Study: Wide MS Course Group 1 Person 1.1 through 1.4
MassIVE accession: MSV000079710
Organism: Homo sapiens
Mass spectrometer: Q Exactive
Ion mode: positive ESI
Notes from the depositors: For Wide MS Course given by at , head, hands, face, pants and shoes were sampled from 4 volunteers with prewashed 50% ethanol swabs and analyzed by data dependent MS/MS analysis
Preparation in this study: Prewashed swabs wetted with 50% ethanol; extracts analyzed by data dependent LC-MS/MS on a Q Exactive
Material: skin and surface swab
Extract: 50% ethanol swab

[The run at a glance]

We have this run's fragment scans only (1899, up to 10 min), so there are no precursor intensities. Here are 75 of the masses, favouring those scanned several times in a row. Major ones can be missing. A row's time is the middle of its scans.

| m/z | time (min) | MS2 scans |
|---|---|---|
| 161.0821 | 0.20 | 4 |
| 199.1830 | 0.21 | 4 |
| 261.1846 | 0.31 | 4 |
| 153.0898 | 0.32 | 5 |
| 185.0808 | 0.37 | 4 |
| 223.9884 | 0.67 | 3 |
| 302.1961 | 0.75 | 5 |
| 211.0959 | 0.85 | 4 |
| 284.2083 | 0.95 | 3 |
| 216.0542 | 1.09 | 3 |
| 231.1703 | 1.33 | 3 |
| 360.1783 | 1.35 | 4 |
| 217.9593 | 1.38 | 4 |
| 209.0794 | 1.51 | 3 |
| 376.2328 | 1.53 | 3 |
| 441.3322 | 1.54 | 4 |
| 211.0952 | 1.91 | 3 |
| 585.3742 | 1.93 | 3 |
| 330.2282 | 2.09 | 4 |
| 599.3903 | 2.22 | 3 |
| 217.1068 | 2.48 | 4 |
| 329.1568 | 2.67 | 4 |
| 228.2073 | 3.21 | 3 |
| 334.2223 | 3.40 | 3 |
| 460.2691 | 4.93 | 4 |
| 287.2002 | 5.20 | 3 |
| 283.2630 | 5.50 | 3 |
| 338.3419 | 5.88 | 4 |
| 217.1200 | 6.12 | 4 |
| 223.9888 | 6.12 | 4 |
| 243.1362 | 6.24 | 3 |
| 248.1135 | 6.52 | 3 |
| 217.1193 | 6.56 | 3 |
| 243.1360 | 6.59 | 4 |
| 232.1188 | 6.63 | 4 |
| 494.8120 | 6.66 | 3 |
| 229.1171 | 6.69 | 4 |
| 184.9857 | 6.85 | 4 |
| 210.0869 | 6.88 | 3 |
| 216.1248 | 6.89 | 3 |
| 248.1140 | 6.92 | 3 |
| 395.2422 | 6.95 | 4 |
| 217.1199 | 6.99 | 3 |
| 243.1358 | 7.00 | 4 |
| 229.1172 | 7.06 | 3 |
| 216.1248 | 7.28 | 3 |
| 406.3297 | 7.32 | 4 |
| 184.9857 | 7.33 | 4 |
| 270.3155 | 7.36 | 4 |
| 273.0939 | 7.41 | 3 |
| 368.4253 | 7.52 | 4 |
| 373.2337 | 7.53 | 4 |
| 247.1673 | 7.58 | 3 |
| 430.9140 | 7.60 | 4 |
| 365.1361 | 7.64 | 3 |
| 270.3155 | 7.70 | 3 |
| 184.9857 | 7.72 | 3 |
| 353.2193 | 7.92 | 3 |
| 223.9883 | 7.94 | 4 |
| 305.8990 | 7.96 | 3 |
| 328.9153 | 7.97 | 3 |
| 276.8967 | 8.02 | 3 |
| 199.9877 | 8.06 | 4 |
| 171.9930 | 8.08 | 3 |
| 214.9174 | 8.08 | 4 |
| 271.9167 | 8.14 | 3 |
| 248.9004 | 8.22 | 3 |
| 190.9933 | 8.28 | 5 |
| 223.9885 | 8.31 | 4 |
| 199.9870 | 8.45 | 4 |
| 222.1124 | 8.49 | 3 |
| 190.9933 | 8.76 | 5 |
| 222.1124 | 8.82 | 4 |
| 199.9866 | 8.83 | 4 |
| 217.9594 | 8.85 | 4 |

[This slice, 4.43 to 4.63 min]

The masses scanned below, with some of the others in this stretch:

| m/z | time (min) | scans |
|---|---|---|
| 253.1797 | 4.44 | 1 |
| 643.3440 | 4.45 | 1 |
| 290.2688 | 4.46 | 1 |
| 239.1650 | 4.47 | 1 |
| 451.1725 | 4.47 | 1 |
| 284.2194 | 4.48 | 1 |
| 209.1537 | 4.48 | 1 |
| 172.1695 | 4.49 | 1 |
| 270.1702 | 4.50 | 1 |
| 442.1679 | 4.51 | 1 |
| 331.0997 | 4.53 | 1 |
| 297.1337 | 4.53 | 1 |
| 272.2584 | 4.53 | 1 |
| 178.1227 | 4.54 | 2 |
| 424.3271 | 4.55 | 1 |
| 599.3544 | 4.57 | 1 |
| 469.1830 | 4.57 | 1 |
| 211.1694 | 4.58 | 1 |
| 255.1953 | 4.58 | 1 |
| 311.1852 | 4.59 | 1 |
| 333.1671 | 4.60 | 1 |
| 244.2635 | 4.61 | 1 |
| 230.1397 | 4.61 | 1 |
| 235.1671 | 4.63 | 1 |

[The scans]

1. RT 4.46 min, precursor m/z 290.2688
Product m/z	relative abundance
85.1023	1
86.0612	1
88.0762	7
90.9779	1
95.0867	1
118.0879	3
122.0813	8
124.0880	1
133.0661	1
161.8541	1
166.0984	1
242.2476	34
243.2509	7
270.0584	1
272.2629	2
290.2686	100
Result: Likely formula C16H35NO3 ([M+H]+, ion C16H36NO3+). Likely class: Organonitrogen compounds.
Possible structures for C16H35NO3 [M+H]+ (probability): N,N-bis(2-hydroxyethyl)dodecan-1-amine oxide, CCCCCCCCCCCC[N+]([O-])(CCO)CCO (46%); something else (54%)
Fragment ions: 290.2686 precursor; 242.2476 C15H32NO+ (CH4O2 lost); 122.0813 C4H12NO3+; 88.0762 C4H10NO+

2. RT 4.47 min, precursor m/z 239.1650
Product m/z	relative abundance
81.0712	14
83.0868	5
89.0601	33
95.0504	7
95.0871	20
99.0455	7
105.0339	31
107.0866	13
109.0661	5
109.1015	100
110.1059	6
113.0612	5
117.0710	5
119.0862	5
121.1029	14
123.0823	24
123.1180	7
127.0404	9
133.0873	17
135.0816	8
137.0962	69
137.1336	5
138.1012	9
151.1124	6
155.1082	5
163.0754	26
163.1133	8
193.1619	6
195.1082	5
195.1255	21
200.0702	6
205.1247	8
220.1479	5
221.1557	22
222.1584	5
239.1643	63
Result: Composition C14H23O3+; not identified further.
Fragment ions: 239.1643 precursor; 151.1124 C10H15O+ (C4H8O2 lost); 137.1336 C10H17+; 137.0962 C9H13O+; 135.0816 C9H11O+; 123.1180 C9H15+; 119.0862 C9H11+; 117.0710 C9H9+; 109.1015 C8H13+; 109.0661 C7H9O+; 107.0866 C8H11+; 105.0339 C7H5O+

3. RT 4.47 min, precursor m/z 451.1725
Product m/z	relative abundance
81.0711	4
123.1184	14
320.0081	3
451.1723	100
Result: Ion formula probably C24H28NaO7+. Another ion of the same compound would help confirm this.

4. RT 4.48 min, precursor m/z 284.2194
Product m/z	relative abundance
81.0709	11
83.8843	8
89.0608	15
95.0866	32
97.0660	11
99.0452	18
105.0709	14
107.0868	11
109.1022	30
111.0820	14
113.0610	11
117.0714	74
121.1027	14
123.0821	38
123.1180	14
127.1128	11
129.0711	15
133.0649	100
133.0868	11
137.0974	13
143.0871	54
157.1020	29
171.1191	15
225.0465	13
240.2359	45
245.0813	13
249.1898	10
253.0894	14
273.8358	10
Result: Fragments with one fitting formula: 133.0868 C6H13O3+.

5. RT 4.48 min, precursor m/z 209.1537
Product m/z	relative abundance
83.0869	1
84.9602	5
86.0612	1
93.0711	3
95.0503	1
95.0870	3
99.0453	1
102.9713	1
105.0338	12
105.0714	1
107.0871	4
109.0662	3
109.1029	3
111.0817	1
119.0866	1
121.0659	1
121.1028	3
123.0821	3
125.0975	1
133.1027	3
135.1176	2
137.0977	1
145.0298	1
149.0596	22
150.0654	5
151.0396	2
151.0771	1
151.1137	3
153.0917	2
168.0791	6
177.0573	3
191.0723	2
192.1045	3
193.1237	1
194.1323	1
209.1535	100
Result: Ion formula probably C13H21O2+. A better scan would help confirm this.

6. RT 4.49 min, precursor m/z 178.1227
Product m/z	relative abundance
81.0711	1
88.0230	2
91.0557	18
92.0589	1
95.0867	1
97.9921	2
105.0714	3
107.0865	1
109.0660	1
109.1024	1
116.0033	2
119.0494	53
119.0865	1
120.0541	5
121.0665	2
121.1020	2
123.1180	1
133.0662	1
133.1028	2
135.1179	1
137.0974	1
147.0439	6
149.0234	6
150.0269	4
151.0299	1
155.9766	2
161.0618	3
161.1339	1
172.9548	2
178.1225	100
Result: Composition C11H16NO+; not identified further.
Fragment ions: 178.1225 precursor; 119.0494 C8H7O+ (C3H9N lost)

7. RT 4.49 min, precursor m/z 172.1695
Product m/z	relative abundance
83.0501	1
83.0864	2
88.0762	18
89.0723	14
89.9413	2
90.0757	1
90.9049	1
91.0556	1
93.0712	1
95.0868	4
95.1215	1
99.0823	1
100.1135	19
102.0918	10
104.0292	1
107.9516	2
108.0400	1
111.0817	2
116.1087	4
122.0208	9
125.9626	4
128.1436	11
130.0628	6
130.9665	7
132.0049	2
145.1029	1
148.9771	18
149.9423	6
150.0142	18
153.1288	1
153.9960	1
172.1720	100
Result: Fragments with one fitting formula: 128.1436 C8H18N+, 102.0918 C5H12NO+, 88.0762 C4H10NO+, 83.0864 C6H11+.

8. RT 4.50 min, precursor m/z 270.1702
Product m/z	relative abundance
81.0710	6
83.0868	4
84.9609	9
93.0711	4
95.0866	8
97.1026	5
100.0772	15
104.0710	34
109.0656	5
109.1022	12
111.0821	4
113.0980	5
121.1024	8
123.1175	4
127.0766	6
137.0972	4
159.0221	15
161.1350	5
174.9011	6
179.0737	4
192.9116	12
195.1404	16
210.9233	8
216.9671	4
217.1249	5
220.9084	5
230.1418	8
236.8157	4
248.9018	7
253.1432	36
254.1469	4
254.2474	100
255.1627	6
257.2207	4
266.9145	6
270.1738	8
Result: Ion formula probably C14H24NO4+. Some main peaks are unassigned, so the spectrum may be mixed.

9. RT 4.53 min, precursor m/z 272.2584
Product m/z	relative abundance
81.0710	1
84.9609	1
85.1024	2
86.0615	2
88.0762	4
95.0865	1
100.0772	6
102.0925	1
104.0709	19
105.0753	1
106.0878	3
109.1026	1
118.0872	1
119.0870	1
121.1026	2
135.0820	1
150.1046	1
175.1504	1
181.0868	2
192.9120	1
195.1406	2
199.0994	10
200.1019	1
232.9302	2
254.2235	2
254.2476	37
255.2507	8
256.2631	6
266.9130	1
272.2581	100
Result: Ion formula probably C16H34NO2+. A better scan would help confirm this.
Fragment ions: 272.2581 precursor; 254.2476 C16H32NO+ (H2O lost); 104.0709 C4H10NO2+; 88.0762 C4H10NO+

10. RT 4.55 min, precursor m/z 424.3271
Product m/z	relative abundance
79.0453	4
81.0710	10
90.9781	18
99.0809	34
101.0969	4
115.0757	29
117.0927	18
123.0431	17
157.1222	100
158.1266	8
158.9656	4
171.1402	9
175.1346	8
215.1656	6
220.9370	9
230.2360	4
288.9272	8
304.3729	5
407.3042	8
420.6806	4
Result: [M+NH4]+ of C21H42O7; best candidate, uncertain: C=CCOCC(C)OCC(C)OCC(C)OCC(C)OCC(C)OCC(C)O. Likely class: Organooxygen compounds. A better scan would help confirm this.
Possible structures for C21H42O7 [M+NH4]+ (probability): C=CCOCC(C)OCC(C)OCC(C)OCC(C)OCC(C)OCC(C)O (56%); something else (44%)
Fragment ions: 215.1656 C12H23O3+; 157.1222 C9H17O2+; 115.0757 C6H11O2+; 101.0969 C6H13O+; 99.0809 C6H11O+; 81.0710 C6H9+

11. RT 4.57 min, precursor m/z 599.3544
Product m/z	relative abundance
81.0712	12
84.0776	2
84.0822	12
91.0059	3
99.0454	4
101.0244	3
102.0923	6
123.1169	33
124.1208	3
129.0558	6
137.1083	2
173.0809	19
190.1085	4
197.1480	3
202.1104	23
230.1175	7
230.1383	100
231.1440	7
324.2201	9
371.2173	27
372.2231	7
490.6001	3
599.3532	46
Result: Fragments with one fitting formula: 123.1169 C9H15+, 102.0923 C5H12NO+.

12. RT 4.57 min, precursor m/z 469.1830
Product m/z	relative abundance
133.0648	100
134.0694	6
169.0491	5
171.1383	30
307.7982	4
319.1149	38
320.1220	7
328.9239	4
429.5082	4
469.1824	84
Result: Fragments with one fitting formula: 171.1383 C10H19O2+.

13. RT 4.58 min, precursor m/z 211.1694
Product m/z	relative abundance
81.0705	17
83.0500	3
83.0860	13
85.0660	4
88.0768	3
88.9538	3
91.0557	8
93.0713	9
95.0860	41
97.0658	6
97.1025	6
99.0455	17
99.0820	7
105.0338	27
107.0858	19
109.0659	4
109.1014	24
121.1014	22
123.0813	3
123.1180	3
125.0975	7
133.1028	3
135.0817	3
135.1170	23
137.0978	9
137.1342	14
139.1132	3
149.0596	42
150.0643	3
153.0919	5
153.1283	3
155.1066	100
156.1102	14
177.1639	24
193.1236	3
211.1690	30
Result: Likely formula C13H22O2 ([M+H]+, ion C13H23O2+).
Fragment ions: 211.1690 precursor; 155.1066 C9H15O2+ (C4H8 lost); 153.0919 C9H13O2+ (C4H10 lost); 135.1170 C10H15+ (C3H8O2 lost); 121.1014 C9H13+ (C4H10O2 lost); 109.1014 C8H13+; 107.0858 C8H11+; 97.0658 C6H9O+; 95.0860 C7H11+; 83.0860 C6H11+; 81.0705 C6H9+

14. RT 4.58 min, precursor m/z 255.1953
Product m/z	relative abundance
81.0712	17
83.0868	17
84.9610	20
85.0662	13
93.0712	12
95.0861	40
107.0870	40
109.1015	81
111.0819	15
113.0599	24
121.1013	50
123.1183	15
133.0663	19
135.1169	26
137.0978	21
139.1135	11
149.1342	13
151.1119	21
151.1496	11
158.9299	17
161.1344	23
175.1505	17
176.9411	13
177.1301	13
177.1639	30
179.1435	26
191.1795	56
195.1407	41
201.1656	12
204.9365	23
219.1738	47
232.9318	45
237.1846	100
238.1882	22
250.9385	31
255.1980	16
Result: Composition C15H27O3+; not identified further.

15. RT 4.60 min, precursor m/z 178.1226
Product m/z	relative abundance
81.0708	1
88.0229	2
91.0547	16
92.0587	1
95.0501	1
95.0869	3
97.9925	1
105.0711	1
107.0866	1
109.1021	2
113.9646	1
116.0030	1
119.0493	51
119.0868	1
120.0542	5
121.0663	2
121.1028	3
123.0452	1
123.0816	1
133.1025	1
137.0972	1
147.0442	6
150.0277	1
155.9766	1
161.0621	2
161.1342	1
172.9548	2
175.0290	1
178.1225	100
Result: Composition C11H16NO+; not identified further.
Fragment ions: 178.1225 precursor; 119.0493 C8H7O+ (C3H9N lost); 91.0547 C7H7+ (C4H9NO lost)

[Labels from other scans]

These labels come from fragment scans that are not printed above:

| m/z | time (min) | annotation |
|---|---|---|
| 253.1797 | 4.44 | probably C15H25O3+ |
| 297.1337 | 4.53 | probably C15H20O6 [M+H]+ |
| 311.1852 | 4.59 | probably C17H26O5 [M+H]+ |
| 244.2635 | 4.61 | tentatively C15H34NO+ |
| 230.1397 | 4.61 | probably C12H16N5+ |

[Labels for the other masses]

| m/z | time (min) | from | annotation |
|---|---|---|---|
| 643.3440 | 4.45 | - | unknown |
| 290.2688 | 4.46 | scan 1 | probably C16H35NO3 [M+H]+ |
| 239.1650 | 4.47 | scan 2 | C14H23O3+ |
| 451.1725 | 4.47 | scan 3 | tentatively C24H28NaO7+ |
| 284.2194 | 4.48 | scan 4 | unknown |
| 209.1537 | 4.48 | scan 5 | tentatively C13H21O2+ |
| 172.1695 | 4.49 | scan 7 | unknown |
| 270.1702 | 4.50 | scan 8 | tentatively C14H24NO4+ (the spectrum may be mixed) |
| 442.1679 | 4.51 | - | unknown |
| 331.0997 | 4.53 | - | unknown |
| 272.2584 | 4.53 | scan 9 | tentatively C16H34NO2+ |
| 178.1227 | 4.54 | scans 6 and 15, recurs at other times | C11H16NO+ (perhaps background, or a peak's tail) |
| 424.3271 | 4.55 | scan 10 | tentatively C=CCOCC(C)OCC(C)OCC(C)OCC(C)OCC(C)OCC(C)O, C21H42O7 [M+NH4]+, usually a lab contaminant |
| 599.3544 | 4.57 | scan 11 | unknown |
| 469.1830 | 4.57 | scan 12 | unknown |
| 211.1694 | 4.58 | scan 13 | probably C13H22O2 [M+H]+ |
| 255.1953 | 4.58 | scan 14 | probably C15H27O3+ |
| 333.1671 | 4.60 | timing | probably [M+Na]+ of the molecule that gives 311.1852 (C17H26O5) |
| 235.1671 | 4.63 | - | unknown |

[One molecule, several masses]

- At 4.59 min, 2 masses probably come from one molecule, C17H26O5: 311.1852 [M+H]+ and 333.1671 [M+Na]+.